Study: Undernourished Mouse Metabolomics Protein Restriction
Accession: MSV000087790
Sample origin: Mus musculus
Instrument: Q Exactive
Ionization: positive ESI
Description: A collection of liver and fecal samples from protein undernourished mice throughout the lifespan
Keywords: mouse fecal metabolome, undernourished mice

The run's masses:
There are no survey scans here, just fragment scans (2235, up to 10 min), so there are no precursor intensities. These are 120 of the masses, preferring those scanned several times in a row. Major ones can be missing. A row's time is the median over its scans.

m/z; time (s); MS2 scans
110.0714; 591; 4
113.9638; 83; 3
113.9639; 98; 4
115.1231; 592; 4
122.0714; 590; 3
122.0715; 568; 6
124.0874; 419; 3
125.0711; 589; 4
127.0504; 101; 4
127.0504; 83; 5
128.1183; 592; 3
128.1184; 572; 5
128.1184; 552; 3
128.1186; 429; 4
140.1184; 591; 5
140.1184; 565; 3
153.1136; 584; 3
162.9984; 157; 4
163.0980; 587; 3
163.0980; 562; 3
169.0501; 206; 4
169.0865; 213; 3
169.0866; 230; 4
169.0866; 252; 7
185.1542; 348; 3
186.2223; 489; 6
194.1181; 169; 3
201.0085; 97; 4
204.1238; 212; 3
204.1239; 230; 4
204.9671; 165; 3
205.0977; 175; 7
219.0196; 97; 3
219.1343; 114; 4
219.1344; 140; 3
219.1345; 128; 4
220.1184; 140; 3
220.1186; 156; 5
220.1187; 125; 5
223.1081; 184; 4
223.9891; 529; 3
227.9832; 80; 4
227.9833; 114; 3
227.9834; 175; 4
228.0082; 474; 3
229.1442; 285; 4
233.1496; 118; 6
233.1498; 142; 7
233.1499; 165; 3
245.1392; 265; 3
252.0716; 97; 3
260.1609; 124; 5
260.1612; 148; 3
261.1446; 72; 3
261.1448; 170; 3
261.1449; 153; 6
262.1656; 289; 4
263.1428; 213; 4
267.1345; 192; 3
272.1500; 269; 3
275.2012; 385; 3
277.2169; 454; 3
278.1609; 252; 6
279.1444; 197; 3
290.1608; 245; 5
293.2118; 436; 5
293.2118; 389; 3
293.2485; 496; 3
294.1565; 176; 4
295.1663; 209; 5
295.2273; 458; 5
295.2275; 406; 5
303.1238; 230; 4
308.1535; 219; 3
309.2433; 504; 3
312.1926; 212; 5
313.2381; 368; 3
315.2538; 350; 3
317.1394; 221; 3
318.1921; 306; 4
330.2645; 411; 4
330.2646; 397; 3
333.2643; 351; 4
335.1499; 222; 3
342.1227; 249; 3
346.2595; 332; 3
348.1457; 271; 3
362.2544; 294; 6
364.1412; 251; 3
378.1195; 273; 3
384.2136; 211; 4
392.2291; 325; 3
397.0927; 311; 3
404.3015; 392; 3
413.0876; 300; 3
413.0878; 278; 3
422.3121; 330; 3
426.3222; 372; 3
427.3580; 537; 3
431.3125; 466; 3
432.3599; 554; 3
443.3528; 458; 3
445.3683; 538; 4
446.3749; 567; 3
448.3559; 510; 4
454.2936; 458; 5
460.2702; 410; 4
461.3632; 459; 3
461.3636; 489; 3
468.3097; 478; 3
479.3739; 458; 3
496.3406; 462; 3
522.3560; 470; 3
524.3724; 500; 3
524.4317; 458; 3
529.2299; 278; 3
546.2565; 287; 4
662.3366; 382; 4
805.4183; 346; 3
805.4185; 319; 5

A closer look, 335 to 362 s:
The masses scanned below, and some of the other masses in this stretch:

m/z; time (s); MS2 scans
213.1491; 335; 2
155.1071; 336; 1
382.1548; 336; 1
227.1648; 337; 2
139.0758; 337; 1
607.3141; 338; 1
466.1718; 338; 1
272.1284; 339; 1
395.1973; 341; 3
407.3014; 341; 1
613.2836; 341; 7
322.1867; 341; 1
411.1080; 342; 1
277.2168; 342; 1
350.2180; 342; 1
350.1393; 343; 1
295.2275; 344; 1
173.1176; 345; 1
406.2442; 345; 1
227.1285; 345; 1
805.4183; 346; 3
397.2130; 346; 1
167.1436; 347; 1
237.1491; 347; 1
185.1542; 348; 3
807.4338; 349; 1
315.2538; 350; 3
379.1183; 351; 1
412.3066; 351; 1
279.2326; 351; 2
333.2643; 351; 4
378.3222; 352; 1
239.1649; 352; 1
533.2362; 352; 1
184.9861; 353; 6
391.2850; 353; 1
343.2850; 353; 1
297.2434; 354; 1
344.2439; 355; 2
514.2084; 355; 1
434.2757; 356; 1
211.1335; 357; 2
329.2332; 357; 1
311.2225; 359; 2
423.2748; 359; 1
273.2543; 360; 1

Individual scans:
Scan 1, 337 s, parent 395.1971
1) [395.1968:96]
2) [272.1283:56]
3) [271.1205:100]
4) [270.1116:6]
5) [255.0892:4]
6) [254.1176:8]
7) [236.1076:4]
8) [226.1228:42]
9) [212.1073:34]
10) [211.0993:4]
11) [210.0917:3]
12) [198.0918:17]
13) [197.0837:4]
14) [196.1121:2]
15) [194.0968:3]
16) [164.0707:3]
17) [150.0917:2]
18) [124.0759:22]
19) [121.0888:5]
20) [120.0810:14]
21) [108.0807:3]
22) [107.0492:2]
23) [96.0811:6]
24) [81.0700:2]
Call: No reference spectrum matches. Candidate ion formulas, none certain: C23H27N2O4+, score 0.87. The first would be C23H26N2O4 as [M+H]+. Under C23H27N2O4+: fragments: 272.1283 C16H18NO3+, 226.1228 C15H16NO+, 212.1073 C14H14NO+, 124.0759 C7H10NO+.

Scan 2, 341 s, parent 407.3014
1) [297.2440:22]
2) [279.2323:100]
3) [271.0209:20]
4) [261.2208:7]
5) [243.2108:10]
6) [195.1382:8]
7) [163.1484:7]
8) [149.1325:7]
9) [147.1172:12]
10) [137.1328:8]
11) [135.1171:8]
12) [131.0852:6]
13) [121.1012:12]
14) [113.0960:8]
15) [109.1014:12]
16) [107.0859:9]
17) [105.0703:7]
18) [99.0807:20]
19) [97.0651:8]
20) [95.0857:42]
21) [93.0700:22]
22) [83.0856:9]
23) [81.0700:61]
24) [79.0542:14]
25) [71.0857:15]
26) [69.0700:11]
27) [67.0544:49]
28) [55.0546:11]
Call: Ion C21H43O7+, likely [M+H]+ of C21H42O7; structure open.

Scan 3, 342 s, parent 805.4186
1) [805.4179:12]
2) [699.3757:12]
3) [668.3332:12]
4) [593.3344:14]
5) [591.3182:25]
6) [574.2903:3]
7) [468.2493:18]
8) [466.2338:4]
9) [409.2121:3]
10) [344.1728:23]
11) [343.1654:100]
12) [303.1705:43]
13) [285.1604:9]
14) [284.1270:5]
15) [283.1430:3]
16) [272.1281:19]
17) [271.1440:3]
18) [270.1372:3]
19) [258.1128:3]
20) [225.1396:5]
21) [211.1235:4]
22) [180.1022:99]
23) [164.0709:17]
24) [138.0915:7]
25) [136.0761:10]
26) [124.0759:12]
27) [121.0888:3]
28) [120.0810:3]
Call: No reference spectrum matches. No confident formula. Low-mass fragments fit 138.0915 C8H12NO+, 136.0761 C8H10NO+, 124.0759 C7H10NO+.

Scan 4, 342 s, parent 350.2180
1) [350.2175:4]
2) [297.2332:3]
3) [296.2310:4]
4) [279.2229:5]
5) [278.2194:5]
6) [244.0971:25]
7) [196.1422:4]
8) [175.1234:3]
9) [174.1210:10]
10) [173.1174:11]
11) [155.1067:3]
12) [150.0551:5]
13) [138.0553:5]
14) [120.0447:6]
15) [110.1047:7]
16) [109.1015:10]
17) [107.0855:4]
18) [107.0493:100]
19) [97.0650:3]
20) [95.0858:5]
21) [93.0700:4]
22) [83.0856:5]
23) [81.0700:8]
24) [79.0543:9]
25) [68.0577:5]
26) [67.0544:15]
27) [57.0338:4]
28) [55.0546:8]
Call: Ion formula probably C16H32NO7+. The call may need more than this one scan.

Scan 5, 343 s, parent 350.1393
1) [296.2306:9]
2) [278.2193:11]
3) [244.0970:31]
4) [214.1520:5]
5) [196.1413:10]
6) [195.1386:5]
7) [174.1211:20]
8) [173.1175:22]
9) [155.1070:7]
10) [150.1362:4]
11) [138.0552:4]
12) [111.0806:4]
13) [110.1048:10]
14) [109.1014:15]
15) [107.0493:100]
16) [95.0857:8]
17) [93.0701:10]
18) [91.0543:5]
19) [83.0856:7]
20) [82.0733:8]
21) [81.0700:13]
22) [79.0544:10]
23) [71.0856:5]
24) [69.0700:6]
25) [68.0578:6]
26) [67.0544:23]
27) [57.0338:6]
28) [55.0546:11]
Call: Peaks explained: 244.0970 C14H14NO3+, 109.1014 C8H13+, 107.0493 C7H7O+, 81.0700 C6H9+, 67.0544 C5H7+, 55.0546 C4H7+. Ion formula C21H20NO4+; adduct and structure open. Class: Benzene and substituted derivatives.

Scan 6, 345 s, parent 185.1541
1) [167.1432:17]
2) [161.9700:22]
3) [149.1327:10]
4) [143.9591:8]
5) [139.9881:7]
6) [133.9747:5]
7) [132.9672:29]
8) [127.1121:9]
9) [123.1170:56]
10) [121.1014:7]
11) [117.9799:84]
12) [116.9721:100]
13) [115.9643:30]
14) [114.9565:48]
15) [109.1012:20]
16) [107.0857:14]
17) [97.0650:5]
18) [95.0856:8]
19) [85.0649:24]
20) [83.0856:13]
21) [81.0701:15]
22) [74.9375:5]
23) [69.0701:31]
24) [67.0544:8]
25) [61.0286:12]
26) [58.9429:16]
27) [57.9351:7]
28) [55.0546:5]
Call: Assigned product ions: 123.1170 C9H15+, 69.0701 C5H9+. Ion C11H21O2+, likely [M+H]+ of C11H20O2; structure open. Some main peaks are unassigned, so the spectrum may be mixed.

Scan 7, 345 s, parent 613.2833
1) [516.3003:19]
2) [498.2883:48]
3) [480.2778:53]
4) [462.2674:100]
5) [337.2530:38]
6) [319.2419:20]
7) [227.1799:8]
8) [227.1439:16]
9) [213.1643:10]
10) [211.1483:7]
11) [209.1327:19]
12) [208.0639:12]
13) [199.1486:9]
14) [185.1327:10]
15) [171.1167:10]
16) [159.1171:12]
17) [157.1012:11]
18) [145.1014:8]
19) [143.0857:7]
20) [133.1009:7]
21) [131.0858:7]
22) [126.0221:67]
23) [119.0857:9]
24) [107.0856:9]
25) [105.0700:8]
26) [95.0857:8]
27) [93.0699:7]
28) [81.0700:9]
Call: Fragments: 516.3003 C26H46NO7S+, 126.0221 C2H8NO3S+. Ion formula C26H49N2O10S2+; adduct and structure open.

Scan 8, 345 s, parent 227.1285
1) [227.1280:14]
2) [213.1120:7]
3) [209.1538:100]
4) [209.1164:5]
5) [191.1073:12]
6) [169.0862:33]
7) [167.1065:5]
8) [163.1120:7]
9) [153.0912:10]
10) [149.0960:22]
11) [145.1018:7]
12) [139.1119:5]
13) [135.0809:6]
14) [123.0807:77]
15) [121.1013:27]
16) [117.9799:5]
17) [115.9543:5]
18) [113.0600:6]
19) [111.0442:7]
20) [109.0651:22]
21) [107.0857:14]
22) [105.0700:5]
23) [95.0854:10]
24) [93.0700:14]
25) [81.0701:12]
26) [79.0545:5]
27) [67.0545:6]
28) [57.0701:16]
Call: Assigned ions: 169.0862 C9H13O3+, 149.0960 C10H13O+, 123.0807 C8H11O+, 121.1013 C9H13+, 109.0651 C7H9O+, 57.0701 C4H9+. Ion C12H19O4+, likely [M+H]+ of C12H18O4; structure open.

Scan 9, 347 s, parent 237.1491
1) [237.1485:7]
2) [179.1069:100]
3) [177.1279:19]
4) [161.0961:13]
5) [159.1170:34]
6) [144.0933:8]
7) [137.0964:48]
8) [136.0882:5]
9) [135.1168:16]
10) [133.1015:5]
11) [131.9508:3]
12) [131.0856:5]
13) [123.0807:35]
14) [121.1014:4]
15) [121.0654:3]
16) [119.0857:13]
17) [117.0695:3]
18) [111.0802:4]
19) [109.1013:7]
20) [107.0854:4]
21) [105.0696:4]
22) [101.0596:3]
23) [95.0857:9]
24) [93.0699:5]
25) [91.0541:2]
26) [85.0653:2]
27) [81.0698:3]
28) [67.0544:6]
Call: Peaks explained: 179.1069 C11H15O2+, 137.0964 C9H13O+, 123.0807 C8H11O+. Ion C14H21O3+, likely [M+H]+ of C14H20O3; structure open.
Possible structures for C14H20O3 [M+H]+ (probability):
- CC(=O)C=C(C)C12OOC(C=C1C)CC2(C)C: 47%
- CC(=O)C=C(C)C12OC1(C)C1OC1CC2(C)C: 12%
- 4-[5-(4-oxopentan-2-yl)furan-2-yl]pentan-2-one, CC(=O)CC(C)c1ccc(C(C)CC(C)=O)o1: 10%
- not listed: 31%

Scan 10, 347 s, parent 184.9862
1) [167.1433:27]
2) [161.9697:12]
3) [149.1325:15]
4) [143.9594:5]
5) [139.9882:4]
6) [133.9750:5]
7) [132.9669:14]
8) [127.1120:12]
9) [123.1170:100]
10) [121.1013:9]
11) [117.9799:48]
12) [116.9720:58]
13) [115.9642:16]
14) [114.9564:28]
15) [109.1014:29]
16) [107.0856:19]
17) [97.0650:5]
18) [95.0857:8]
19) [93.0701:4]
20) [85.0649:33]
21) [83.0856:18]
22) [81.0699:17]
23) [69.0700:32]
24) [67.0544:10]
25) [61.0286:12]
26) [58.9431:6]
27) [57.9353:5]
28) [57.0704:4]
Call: Reads as inorganic or metal-containing ion. This scan alone may not settle the call.

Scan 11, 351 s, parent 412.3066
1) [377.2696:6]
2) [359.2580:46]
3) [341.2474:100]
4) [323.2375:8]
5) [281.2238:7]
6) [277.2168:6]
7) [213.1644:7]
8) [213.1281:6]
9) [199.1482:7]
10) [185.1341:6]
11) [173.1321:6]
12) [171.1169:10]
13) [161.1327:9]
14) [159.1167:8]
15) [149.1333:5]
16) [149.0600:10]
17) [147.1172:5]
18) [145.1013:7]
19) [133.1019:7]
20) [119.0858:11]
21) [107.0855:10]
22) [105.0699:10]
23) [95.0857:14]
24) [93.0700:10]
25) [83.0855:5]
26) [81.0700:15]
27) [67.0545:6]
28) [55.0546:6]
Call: Fragment formulas: 359.2580 C23H35O3+, 341.2474 C23H33O2+. Tentatively Norcholic acid, CC(CC(=O)O)C1CCC2C3C(O)CC4CC(O)CCC4(C)C3CC(O)C12C (C23H38O5, [M+NH4]+).
Possible structures for C23H38O5 [M+NH4]+ (probability):
- Norcholic acid, CC(CC(=O)O)C1CCC2C3C(O)CC4CC(O)CCC4(C)C3CC(O)C12C: 51%
- CC(CCC(=O)O)C1CCC2C1C(O)CC1C2C(O)CC2CC(O)CCC21C: 8%
- CC(CCC(=O)O)C1CCC2C3C(O)CC4CC(O)CCC4C3CC(O)C12C: 5%
- Noravicholic acid, CC(CC(=O)O)C1C(O)CC2C3C(O)CC4CC(O)CCC4(C)C3CCC21C: 4%
- CC(CCC(=O)O)C1C(O)CC2C1CCC1C2C(O)CC2CC(O)CCC21C: 4%
- not listed: 28%

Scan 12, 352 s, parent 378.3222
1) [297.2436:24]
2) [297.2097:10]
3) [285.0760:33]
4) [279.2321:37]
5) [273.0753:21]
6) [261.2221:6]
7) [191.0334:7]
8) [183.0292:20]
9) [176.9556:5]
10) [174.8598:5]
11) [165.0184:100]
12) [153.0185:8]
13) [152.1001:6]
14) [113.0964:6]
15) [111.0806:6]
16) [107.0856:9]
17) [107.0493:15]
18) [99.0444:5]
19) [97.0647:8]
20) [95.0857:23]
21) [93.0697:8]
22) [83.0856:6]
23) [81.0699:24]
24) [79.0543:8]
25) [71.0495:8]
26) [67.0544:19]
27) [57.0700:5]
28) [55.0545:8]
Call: Ion formula probably C20H44NO5+. This scan alone may not settle the call.

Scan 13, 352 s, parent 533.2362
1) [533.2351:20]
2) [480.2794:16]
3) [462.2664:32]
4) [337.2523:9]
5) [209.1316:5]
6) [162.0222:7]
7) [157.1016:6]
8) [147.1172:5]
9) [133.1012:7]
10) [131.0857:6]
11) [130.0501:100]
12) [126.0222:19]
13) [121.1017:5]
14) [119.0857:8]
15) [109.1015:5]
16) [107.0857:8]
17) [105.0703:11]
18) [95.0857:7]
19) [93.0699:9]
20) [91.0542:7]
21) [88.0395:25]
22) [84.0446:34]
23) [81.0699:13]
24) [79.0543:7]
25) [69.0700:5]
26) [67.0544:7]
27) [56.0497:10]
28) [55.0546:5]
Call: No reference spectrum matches. No confident formula. Low-mass fragments fit 130.0501 C5H8NO3+, 105.0703 C8H9+, 88.0395 C3H6NO2+, 84.0446 C4H6NO+, 81.0699 C6H9+. Often a marker: 84.0446 (glutamate or glutamine fragment); isomers are possible.

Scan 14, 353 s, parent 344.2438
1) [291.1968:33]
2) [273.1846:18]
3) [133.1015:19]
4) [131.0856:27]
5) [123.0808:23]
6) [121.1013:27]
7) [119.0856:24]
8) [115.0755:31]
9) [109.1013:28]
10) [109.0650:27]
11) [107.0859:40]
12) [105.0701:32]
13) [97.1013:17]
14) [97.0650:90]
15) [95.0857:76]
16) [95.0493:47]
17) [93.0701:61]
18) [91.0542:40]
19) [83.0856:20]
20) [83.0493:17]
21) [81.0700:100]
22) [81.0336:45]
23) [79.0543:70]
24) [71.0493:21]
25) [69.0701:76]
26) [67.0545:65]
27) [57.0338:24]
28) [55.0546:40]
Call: Fragment formulas: 97.0650 C6H9O+, 95.0857 C7H11+, 81.0700 C6H9+, 79.0543 C6H7+, 69.0701 C5H9+, 67.0545 C5H7+. Ion formula C18H34NO5+; adduct and structure open.

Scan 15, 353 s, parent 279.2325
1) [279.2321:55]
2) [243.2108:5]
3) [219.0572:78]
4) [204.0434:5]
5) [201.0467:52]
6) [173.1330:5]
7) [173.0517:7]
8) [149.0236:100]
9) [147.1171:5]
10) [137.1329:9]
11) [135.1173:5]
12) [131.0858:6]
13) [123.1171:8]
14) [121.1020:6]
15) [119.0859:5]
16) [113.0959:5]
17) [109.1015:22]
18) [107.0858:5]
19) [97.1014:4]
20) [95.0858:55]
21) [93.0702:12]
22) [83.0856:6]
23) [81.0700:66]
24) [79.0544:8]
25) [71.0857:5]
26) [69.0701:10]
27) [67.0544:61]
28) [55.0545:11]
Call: Ion formula C18H31O2+; adduct and structure open.

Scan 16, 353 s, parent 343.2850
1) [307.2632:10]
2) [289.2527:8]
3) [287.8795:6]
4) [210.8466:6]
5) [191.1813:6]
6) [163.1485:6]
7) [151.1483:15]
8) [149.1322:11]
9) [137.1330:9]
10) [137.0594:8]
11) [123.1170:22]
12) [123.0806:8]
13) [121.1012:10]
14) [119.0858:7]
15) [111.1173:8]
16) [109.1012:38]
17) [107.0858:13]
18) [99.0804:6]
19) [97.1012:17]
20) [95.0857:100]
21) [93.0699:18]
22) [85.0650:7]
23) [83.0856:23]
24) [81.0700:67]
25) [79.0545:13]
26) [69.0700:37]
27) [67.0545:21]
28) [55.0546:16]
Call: Fragment formulas: 95.0857 C7H11+, 81.0700 C6H9+. Ion C20H39O4+, likely [M+H]+ of C20H38O4; structure open.

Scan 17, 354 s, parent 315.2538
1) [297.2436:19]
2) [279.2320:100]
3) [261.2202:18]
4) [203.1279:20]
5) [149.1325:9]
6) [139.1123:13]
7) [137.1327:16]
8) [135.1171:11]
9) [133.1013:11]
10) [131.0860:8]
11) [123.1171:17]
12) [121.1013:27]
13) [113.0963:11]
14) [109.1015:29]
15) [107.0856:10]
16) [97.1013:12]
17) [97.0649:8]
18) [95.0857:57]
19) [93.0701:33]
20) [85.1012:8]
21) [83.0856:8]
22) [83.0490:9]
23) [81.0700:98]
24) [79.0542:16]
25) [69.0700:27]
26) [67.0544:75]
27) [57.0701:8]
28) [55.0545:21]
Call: Tentatively the lipid FA 18:1;O2 (C18H34O4, [M+H]+).

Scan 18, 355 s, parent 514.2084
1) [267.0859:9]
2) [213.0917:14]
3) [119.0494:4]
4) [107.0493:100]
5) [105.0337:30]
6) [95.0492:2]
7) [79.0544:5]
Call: Assigned product ions: 213.0917 C14H13O2+, 107.0493 C7H7O+, 105.0337 C7H5O+. Ion C27H32NO9+, likely [M+NH4]+ of C27H28O9; structure open.

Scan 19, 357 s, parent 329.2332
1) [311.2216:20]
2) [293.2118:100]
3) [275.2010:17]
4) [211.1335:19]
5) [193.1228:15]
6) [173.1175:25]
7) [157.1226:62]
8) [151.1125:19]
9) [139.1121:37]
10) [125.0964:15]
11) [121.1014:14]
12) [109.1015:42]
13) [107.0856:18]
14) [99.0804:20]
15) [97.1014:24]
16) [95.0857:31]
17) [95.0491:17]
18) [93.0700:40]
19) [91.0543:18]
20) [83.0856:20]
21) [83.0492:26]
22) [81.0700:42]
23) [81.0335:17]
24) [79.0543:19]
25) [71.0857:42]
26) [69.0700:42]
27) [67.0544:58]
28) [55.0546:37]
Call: Assigned product ions: 293.2118 C18H29O3+, 157.1226 C9H17O2+. Level 3: related to FA 18:3;O, with +H2O2 (+34.0055 Da). So [M+H]+ of C18H32O5. The link is tentative.

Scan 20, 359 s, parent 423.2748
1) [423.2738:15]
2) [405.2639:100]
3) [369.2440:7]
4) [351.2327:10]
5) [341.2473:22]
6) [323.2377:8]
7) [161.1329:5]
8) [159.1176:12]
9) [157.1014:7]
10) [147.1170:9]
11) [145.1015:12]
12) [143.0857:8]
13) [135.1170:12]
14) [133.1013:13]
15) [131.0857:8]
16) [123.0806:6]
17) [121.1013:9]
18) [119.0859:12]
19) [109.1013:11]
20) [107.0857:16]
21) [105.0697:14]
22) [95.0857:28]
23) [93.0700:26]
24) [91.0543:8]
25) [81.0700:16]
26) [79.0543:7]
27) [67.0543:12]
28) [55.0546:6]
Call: Assigned ions: 405.2639 C24H37O5+, 95.0857 C7H11+. Level 3: related to the [M+H]+ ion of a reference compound, CC(CCC(=O)O)C1CCC2C3CC(=O)C4CC(O)CCC4(C)C3CCC12C, with +O2 (+31.9898 Da). Formula C24H38O6, [M+H]+. The formula is firmer than the structure.

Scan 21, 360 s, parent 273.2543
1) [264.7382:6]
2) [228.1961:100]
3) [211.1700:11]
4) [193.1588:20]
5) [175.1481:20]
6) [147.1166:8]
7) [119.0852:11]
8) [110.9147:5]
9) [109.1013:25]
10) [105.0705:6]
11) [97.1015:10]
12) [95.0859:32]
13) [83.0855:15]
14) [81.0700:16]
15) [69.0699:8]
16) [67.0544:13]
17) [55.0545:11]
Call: Ion formula probably C15H33N2O2+. This scan alone may not settle the call.

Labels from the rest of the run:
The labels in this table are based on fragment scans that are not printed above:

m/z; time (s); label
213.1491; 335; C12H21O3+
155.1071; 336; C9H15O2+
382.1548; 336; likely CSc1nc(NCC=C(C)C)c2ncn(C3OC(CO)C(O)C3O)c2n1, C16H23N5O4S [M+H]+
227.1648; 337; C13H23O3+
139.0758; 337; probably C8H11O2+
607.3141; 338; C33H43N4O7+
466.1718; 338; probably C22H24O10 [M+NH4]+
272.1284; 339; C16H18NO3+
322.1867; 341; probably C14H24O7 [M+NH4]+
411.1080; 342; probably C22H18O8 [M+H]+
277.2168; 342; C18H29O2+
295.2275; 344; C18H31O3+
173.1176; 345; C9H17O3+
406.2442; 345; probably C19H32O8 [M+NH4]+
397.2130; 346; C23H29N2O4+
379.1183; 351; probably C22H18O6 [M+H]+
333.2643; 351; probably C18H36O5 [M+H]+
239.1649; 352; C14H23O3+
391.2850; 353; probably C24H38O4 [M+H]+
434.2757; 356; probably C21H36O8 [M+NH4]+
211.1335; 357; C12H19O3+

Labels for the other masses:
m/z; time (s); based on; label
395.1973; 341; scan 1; unlabelled
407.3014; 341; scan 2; probably C21H42O7 [M+H]+
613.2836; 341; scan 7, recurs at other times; C26H49N2O10S2+ (perhaps background, or a peak's tail)
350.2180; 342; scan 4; tentatively C16H32NO7+
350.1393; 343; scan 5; C21H20NO4+
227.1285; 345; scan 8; probably C12H18O4 [M+H]+
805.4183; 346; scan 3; unlabelled
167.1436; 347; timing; probably [M+H-H2O]+ of the molecule that gives 185.1542 (C11H20O2)
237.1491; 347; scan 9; probably C14H20O3 [M+H]+
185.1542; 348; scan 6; probably C11H20O2 [M+H]+ (the spectrum may be mixed)
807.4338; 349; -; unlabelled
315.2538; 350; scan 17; tentatively FA 18:1;O2, C18H34O4 [M+H]+
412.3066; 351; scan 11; tentatively Norcholic acid, C23H38O5 [M+NH4]+
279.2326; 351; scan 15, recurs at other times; probably C18H31O2+ (perhaps background, or a peak's tail)
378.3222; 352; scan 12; tentatively C20H44NO5+
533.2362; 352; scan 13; unlabelled
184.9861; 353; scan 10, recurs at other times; probably an inorganic or metal-containing ion (perhaps background, or a peak's tail)
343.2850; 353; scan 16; probably C20H38O4 [M+H]+
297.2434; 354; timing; probably [M+H-H2O]+ of the molecule that gives 315.2538 (tentatively FA 18:1;O2)
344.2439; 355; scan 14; C18H34NO5+
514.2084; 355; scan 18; probably C27H28O9 [M+NH4]+
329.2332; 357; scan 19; probably C18H32O5 [M+H]+
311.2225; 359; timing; probably [M+H-H2O]+ of the molecule that gives 329.2332 (C18H32O5)
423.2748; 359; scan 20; probably C24H38O6 [M+H]+
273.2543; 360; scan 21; tentatively C15H33N2O2+

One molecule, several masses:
- At 348 s, 2 masses probably come from one molecule, C11H20O2: 185.1542 [M+H]+ and 167.1436 [M+H-H2O]+.
- At 350 s, 2 masses probably come from one molecule, tentatively FA 18:1;O2 (C18H34O4): 315.2538 [M+H]+ and 297.2434 [M+H-H2O]+.
- At 357 s, 2 masses probably come from one molecule, C18H32O5: 329.2332 [M+H]+ and 311.2225 [M+H-H2O]+.